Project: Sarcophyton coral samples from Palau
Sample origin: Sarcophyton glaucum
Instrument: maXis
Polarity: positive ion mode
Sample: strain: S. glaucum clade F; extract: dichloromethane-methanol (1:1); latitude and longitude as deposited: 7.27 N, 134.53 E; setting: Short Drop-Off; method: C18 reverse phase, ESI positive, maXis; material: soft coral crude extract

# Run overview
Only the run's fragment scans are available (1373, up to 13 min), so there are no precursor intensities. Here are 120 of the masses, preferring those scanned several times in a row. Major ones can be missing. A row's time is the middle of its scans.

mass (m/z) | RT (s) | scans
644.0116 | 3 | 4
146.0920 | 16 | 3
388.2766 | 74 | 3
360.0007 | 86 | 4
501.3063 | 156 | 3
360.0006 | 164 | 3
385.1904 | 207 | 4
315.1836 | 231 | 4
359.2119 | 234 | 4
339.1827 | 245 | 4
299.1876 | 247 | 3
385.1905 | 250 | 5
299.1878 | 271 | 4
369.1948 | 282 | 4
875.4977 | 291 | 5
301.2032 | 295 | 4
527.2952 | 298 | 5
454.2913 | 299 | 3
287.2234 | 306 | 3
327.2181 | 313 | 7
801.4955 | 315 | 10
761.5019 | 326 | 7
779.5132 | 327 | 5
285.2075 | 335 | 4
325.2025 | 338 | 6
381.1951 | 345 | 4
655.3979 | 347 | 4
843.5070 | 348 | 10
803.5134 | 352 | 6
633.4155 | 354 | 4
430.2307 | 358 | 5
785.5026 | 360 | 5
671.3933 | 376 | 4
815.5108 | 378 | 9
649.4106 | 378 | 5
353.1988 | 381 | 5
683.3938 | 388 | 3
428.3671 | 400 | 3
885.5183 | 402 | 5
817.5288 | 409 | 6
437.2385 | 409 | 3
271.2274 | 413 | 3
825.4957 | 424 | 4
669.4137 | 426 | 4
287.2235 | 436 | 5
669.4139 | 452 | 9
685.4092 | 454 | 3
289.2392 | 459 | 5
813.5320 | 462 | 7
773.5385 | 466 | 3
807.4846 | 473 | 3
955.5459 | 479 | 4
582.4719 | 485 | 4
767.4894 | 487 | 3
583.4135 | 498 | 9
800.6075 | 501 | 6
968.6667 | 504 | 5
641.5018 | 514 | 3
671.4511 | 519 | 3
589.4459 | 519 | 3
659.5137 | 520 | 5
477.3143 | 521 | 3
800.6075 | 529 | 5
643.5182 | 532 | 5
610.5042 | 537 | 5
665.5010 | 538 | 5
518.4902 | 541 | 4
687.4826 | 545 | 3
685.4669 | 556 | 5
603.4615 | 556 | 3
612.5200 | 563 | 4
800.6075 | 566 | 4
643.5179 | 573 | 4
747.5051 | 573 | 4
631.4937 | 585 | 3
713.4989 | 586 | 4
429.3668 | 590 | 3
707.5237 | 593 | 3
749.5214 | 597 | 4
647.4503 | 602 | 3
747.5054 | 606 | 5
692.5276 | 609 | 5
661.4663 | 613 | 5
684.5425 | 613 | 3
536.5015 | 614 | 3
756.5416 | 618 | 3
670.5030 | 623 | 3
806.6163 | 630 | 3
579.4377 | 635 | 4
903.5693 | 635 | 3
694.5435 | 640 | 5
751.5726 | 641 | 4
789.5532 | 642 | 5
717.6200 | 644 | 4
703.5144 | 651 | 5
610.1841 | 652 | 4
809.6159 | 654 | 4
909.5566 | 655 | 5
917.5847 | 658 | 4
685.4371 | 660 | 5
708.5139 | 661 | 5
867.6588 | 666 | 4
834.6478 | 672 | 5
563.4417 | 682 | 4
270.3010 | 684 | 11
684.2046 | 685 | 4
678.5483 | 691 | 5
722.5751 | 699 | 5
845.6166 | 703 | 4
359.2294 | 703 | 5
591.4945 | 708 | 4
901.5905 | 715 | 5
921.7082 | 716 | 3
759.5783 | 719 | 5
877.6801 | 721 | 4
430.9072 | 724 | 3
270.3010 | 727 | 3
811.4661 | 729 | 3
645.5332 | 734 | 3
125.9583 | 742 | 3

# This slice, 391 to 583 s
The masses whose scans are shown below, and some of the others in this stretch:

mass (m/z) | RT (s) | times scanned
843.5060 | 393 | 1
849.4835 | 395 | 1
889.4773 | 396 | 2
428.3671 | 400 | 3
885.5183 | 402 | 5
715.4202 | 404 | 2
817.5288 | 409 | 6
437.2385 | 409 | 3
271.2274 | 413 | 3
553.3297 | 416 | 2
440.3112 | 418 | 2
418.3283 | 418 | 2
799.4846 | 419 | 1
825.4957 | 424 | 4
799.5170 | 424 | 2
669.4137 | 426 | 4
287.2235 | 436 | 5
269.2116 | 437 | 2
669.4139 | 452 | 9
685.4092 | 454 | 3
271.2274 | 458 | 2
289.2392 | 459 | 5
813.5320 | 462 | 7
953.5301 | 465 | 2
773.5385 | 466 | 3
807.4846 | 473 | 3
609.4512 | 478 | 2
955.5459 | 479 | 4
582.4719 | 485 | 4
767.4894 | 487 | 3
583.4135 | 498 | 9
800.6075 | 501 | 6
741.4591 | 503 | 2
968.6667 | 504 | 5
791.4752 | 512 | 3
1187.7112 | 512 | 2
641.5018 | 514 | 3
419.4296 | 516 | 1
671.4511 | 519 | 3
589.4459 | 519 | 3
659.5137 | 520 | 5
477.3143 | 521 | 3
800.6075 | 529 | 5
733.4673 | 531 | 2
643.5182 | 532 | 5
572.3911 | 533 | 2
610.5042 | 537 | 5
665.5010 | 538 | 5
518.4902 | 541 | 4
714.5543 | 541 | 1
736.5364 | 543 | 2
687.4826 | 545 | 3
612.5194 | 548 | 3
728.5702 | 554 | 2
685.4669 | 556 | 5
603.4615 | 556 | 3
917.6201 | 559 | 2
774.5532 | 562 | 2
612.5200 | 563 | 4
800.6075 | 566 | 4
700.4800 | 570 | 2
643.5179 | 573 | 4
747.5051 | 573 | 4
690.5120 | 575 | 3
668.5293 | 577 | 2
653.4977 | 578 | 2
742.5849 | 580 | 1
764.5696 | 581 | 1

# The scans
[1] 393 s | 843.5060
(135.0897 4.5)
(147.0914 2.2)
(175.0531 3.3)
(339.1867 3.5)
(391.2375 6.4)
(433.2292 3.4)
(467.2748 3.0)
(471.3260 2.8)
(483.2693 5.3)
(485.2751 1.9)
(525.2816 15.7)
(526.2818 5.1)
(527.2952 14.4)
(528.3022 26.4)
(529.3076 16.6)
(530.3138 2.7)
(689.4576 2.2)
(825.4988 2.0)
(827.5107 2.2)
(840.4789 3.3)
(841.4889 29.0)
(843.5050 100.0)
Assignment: Fragments with one fitting formula: 147.0914 C9H11N2+.

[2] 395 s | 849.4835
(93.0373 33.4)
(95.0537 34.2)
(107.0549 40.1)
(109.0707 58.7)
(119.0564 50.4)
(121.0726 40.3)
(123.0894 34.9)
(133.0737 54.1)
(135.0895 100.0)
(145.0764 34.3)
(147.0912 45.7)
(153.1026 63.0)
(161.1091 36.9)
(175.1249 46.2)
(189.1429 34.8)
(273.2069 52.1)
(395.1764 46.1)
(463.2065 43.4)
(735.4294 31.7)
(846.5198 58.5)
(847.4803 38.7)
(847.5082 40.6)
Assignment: Fragments with one fitting formula: 153.1026 C8H13N2O+, 147.0912 C9H11N2+, 145.0764 C9H9N2+.

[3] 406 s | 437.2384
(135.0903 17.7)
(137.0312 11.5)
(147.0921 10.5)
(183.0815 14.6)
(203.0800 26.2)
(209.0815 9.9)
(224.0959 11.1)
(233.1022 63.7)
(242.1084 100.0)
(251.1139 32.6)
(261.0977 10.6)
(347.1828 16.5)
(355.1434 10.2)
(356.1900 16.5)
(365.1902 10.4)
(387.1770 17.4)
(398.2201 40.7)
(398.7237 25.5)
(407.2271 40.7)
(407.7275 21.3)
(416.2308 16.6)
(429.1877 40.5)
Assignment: Mass differences fit CH2O to 407.2271. Fragments with one fitting formula: 147.0921 C9H11N2+.

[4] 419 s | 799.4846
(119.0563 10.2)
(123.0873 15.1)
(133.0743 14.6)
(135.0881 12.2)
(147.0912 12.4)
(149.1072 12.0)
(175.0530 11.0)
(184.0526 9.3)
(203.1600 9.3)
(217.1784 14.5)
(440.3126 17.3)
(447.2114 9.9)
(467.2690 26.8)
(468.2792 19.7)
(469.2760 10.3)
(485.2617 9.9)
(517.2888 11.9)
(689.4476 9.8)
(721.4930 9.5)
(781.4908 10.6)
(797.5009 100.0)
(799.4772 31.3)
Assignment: Fragments with one fitting formula: 149.1072 C9H13N2+, 147.0912 C9H11N2+.

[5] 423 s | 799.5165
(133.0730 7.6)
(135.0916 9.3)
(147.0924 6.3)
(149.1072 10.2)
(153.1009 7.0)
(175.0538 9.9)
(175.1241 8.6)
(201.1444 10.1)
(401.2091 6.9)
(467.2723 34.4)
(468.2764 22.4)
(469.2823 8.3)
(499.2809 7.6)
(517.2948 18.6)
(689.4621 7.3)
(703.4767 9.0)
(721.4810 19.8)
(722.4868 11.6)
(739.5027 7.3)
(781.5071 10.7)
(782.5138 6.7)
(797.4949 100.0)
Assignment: Fragments with one fitting formula: 149.1072 C9H13N2+, 135.0916 C8H11N2+.

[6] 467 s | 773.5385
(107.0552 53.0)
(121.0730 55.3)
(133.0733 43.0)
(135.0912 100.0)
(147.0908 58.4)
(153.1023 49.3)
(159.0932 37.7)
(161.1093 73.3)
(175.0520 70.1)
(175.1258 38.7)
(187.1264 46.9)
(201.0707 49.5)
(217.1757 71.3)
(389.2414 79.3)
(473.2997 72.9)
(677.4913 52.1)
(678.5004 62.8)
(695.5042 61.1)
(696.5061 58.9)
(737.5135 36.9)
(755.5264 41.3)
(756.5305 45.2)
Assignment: Mass differences fit H2O to 755.5264. Fragments with one fitting formula: 153.1023 C8H13N2O+, 135.0912 C8H11N2+.

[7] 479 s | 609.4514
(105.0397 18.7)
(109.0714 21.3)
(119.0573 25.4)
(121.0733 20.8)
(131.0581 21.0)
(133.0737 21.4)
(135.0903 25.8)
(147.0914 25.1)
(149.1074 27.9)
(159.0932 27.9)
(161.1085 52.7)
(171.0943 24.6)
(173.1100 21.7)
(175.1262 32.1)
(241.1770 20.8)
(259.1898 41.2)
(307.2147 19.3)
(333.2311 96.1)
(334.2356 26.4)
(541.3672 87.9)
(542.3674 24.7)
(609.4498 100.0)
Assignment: Fragments with one fitting formula: 149.1074 C9H13N2+, 147.0914 C9H11N2+.

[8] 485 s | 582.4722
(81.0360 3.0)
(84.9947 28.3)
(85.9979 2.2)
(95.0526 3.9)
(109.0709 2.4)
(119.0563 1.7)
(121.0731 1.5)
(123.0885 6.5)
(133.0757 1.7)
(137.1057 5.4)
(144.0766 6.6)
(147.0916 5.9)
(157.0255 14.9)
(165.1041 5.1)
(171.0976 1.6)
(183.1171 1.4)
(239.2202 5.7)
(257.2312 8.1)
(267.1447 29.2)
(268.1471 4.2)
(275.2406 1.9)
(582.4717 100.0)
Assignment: Fragments with one fitting formula: 147.0916 C9H11N2+, 144.0766 C5H10N3O2+, 133.0757 C8H9N2+.

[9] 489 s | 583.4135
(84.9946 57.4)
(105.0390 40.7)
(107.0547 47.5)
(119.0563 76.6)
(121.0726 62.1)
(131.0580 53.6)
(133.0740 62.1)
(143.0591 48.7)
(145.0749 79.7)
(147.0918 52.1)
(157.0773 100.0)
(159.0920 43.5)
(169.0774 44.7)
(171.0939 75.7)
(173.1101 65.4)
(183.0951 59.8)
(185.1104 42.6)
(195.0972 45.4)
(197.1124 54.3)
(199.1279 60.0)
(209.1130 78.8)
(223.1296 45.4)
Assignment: Fragments with one fitting formula: 159.0920 C10H11N2+, 147.0918 C9H11N2+. Possible markers: 159.0920 (tryptophan immonium).

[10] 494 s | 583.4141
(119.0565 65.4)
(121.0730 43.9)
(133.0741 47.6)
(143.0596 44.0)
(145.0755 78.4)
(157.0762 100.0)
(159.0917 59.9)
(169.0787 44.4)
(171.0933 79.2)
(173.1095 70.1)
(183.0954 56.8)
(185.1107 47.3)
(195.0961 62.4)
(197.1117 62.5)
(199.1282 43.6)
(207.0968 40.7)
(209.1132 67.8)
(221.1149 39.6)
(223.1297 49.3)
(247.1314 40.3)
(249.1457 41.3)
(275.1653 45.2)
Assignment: Fragments with one fitting formula: 159.0917 C10H11N2+, 157.0762 C10H9N2+, 145.0755 C9H9N2+. Possible markers: 159.0917 (tryptophan immonium).

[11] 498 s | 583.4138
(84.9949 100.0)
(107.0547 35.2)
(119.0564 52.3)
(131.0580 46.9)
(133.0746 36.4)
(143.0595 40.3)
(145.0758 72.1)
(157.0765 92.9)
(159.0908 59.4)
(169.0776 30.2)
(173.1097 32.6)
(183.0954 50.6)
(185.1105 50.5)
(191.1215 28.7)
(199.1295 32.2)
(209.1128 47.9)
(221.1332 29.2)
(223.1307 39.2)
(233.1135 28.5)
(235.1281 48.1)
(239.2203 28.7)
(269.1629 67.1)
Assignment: Fragments with one fitting formula: 157.0765 C10H9N2+, 145.0758 C9H9N2+.

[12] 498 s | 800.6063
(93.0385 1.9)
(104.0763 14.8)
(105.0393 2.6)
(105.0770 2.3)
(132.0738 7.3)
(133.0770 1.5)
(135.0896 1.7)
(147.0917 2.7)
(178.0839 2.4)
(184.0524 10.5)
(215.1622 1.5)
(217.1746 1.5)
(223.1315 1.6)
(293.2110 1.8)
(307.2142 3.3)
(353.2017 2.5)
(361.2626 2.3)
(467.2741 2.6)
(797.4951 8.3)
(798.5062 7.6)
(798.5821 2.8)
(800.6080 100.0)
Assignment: Fragments with one fitting formula: 147.0917 C9H11N2+.

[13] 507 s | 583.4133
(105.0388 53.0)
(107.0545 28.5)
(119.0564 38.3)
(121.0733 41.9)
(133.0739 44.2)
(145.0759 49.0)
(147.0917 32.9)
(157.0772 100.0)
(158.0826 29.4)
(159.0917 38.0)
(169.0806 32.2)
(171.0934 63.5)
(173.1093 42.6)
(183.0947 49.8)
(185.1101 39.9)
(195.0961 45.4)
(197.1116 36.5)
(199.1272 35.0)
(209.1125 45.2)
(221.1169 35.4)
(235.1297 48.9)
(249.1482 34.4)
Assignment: Fragments with one fitting formula: 159.0917 C10H11N2+, 147.0917 C9H11N2+, 145.0759 C9H9N2+. Possible markers: 159.0917 (tryptophan immonium).

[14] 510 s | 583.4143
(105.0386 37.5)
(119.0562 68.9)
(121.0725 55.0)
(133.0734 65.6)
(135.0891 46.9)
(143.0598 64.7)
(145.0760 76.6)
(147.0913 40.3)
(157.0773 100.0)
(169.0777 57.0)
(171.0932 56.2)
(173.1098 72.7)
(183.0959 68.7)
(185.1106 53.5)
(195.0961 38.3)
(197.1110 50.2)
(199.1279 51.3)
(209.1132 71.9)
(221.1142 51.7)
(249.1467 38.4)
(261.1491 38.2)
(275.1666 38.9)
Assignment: Fragments with one fitting formula: 147.0913 C9H11N2+, 145.0760 C9H9N2+, 143.0598 C9H7N2+.

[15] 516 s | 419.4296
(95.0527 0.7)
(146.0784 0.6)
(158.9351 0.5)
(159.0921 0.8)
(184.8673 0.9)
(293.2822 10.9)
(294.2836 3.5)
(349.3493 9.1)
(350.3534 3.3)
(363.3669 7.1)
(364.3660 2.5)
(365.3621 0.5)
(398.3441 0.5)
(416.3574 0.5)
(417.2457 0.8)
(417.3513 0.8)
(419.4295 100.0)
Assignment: Mass differences fit C4H8 to 363.3669. Fragments with one fitting formula: 159.0921 C10H11N2+.

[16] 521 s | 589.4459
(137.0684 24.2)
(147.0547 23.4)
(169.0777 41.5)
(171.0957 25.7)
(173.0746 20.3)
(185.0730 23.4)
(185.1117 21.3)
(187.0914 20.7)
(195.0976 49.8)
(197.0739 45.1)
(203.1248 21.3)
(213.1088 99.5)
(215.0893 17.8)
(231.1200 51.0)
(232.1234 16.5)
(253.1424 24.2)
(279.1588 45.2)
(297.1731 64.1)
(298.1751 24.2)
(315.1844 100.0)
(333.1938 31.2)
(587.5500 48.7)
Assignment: Unknown.

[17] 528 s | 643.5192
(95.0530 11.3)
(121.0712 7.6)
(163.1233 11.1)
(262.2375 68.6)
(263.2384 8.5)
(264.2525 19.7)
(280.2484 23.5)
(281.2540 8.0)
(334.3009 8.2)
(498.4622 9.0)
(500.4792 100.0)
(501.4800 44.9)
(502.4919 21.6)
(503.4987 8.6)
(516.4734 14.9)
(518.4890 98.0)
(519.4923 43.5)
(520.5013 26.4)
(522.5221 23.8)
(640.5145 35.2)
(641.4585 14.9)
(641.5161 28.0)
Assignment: Fragments with one fitting formula: 163.1233 C10H15N2+.

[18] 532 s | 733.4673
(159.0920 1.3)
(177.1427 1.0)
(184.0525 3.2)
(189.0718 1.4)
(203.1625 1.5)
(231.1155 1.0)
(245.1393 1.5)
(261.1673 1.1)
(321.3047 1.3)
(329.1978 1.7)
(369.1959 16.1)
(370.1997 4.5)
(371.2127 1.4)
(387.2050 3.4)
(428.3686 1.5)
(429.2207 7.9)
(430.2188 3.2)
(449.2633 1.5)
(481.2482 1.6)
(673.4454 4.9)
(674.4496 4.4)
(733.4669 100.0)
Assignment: Mass differences fit C2H4O2 to 673.4454. Fragments with one fitting formula: 159.0920 C10H11N2+.

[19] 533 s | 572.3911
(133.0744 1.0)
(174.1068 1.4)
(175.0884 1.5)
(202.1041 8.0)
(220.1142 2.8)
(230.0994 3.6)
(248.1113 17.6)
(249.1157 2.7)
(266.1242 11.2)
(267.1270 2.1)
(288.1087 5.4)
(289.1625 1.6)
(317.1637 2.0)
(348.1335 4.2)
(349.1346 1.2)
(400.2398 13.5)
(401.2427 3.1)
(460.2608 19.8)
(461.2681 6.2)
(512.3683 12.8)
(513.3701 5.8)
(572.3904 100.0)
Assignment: Mass differences fit C2H4O2 to 512.3683.

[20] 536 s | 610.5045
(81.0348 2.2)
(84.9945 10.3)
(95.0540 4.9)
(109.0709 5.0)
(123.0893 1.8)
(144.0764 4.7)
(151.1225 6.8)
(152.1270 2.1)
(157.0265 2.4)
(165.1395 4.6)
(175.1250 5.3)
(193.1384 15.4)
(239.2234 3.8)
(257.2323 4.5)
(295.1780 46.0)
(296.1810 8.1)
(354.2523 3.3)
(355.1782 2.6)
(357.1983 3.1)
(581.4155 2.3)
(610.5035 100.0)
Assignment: Fragments with one fitting formula: 151.1225 C9H15N2+, 144.0764 C5H10N3O2+.

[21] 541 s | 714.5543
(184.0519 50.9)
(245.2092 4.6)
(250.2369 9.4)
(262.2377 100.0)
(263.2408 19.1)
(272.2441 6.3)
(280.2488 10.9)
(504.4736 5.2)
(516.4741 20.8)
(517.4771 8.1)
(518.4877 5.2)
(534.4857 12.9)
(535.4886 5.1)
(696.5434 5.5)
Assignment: Probably HexCer 34:2;O3, C40H75NO9, as [M+H]+.
Peaks: m/z 696.5434 C40H74NO8+ (H2O lost); m/z 262.2377 C14H32NO3+; m/z 184.0519 C12H8O2+•

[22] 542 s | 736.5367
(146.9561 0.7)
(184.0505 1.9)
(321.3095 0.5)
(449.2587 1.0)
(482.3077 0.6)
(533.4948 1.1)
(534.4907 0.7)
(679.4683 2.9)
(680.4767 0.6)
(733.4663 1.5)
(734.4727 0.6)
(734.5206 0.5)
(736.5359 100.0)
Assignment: Comes out with scan 21, and together they fit one molecule, C40H75NO9, as [M+H]+ there and [M+Na]+ here. That would make the ion C40H75NNaO9+.

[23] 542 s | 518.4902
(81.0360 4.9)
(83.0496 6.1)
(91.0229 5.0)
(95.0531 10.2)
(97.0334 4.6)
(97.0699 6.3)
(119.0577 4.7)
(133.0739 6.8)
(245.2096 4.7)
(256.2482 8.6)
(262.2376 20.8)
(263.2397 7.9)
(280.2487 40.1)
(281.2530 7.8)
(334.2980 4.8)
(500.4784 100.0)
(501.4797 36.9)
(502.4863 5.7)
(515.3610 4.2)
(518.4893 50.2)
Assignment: Mass differences fit H2O to 500.4784. Fragments with one fitting formula: 83.0496 C5H7O+.

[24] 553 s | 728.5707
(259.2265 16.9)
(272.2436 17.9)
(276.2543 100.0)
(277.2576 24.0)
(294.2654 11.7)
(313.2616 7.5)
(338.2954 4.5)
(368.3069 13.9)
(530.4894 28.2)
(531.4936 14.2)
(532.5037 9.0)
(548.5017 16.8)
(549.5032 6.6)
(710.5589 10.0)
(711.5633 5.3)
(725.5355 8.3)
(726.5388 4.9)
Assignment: Probably HexCer 35:2;O3, C41H77NO9, as [M+H]+. A better scan would help confirm this.
Peaks: m/z 710.5589 C41H76NO8+ (H2O lost); m/z 548.5017 C35H66NO3+ (C6H12O6 lost); m/z 531.4936 C39H63+; m/z 368.3069 C26H40O+•; m/z 276.2543 C15H34NO3+; m/z 259.2265 C15H31O3+

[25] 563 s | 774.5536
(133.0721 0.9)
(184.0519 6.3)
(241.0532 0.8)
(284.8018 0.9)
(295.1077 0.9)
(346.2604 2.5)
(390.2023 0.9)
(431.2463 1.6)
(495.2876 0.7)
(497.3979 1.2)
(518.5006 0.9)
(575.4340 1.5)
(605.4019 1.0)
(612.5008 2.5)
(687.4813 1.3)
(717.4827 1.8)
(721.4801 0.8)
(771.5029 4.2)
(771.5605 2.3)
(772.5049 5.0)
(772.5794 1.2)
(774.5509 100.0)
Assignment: Best ion formula, uncertain: C43H77NNaO9+. A better scan would help confirm this.

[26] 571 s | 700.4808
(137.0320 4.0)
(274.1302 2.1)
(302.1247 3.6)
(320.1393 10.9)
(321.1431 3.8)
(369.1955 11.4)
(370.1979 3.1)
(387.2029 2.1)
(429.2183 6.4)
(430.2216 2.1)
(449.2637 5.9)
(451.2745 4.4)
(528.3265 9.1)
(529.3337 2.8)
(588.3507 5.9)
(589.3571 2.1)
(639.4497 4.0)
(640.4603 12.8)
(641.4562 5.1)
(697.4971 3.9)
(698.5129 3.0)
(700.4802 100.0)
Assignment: Best ion formula, uncertain: C41H66NO8+. A better scan would help confirm this.

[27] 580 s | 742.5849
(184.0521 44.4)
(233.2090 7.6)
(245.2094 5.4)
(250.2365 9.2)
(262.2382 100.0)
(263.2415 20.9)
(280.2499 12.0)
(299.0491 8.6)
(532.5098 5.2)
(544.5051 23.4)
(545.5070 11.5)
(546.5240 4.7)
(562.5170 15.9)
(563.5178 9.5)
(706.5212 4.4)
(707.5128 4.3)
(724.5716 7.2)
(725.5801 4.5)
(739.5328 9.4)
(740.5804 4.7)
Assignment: Lipid HexCer 36:2;O3 (C42H79NO9, [M+H]+); chains and positions are not fixed.
Peaks: m/z 724.5716 C42H78NO8+ (H2O lost); m/z 563.5178 C40H67O+; m/z 546.5240 C36H68NO2+ (C6H12O7 lost); m/z 532.5098 C35H66NO2+; m/z 262.2382 C14H32NO3+; m/z 184.0521 C12H8O2+•

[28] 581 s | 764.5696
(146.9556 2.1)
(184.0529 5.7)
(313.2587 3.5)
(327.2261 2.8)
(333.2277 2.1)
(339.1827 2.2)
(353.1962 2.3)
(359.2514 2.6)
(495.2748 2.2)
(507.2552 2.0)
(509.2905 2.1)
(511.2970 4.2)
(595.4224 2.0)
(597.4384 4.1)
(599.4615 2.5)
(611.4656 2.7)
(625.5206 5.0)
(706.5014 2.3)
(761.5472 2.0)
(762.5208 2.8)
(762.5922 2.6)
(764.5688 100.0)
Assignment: Elutes with scan 27, and the two masses fit one molecule, C42H79NO9, as [M+H]+ there and [M+Na]+ here. So this ion is probably C42H79NNaO9+.

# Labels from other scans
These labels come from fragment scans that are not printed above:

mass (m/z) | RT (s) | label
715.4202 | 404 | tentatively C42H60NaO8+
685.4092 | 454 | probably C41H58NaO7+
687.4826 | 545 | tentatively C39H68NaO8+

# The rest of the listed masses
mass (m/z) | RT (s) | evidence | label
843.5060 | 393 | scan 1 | unlabelled
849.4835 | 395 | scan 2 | unlabelled
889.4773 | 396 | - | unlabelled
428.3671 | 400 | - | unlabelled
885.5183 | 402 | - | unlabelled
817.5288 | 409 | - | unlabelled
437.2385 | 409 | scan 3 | unlabelled
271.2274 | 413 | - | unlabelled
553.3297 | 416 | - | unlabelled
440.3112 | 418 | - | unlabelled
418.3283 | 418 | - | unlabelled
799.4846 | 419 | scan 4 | unlabelled
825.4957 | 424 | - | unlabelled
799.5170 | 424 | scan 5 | unlabelled
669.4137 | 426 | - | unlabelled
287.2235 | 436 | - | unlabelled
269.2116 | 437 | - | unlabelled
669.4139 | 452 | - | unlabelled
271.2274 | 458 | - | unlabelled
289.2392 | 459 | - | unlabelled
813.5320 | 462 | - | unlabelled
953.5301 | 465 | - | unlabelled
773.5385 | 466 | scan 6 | unlabelled
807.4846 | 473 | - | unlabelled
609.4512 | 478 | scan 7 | unlabelled
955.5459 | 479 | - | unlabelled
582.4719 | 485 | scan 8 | unlabelled
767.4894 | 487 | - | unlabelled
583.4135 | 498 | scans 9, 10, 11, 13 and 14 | unlabelled
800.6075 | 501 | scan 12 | unlabelled
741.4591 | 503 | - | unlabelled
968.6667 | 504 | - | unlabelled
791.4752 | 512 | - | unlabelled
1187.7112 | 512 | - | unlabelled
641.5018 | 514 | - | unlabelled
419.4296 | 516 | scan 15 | unlabelled
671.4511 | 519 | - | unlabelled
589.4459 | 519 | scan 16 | unlabelled
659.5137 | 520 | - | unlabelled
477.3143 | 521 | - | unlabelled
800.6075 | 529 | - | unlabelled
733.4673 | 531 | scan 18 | unlabelled
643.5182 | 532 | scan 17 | unlabelled
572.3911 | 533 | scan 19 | unlabelled
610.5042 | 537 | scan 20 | unlabelled
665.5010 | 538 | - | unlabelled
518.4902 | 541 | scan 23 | unlabelled
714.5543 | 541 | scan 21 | likely HexCer 34:2;O3, C40H75NO9 [M+H]+
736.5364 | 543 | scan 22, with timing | probably [M+Na]+ of the molecule that gives 714.5543 (likely HexCer 34:2;O3)
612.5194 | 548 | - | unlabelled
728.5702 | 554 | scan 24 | likely HexCer 35:2;O3, C41H77NO9 [M+H]+
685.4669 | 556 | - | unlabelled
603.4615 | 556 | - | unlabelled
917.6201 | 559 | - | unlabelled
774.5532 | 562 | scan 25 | tentatively C43H77NNaO9+
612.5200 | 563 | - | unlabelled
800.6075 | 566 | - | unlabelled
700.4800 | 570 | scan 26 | tentatively C41H66NO8+
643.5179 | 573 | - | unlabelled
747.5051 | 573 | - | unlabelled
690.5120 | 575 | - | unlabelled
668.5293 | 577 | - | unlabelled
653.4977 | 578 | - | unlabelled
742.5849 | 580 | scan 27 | HexCer 36:2;O3, C42H79NO9 [M+H]+
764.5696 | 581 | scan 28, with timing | probably [M+Na]+ of the molecule that gives 742.5849 (HexCer 36:2;O3)

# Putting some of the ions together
- At 541 s, 2 masses probably come from one molecule, likely HexCer 34:2;O3 (C40H75NO9): 714.5543 [M+H]+ and 736.5364 [M+Na]+.
- At 580 s, 2 masses probably come from one molecule, HexCer 36:2;O3 (C42H79NO9): 742.5849 [M+H]+ and 764.5696 [M+Na]+.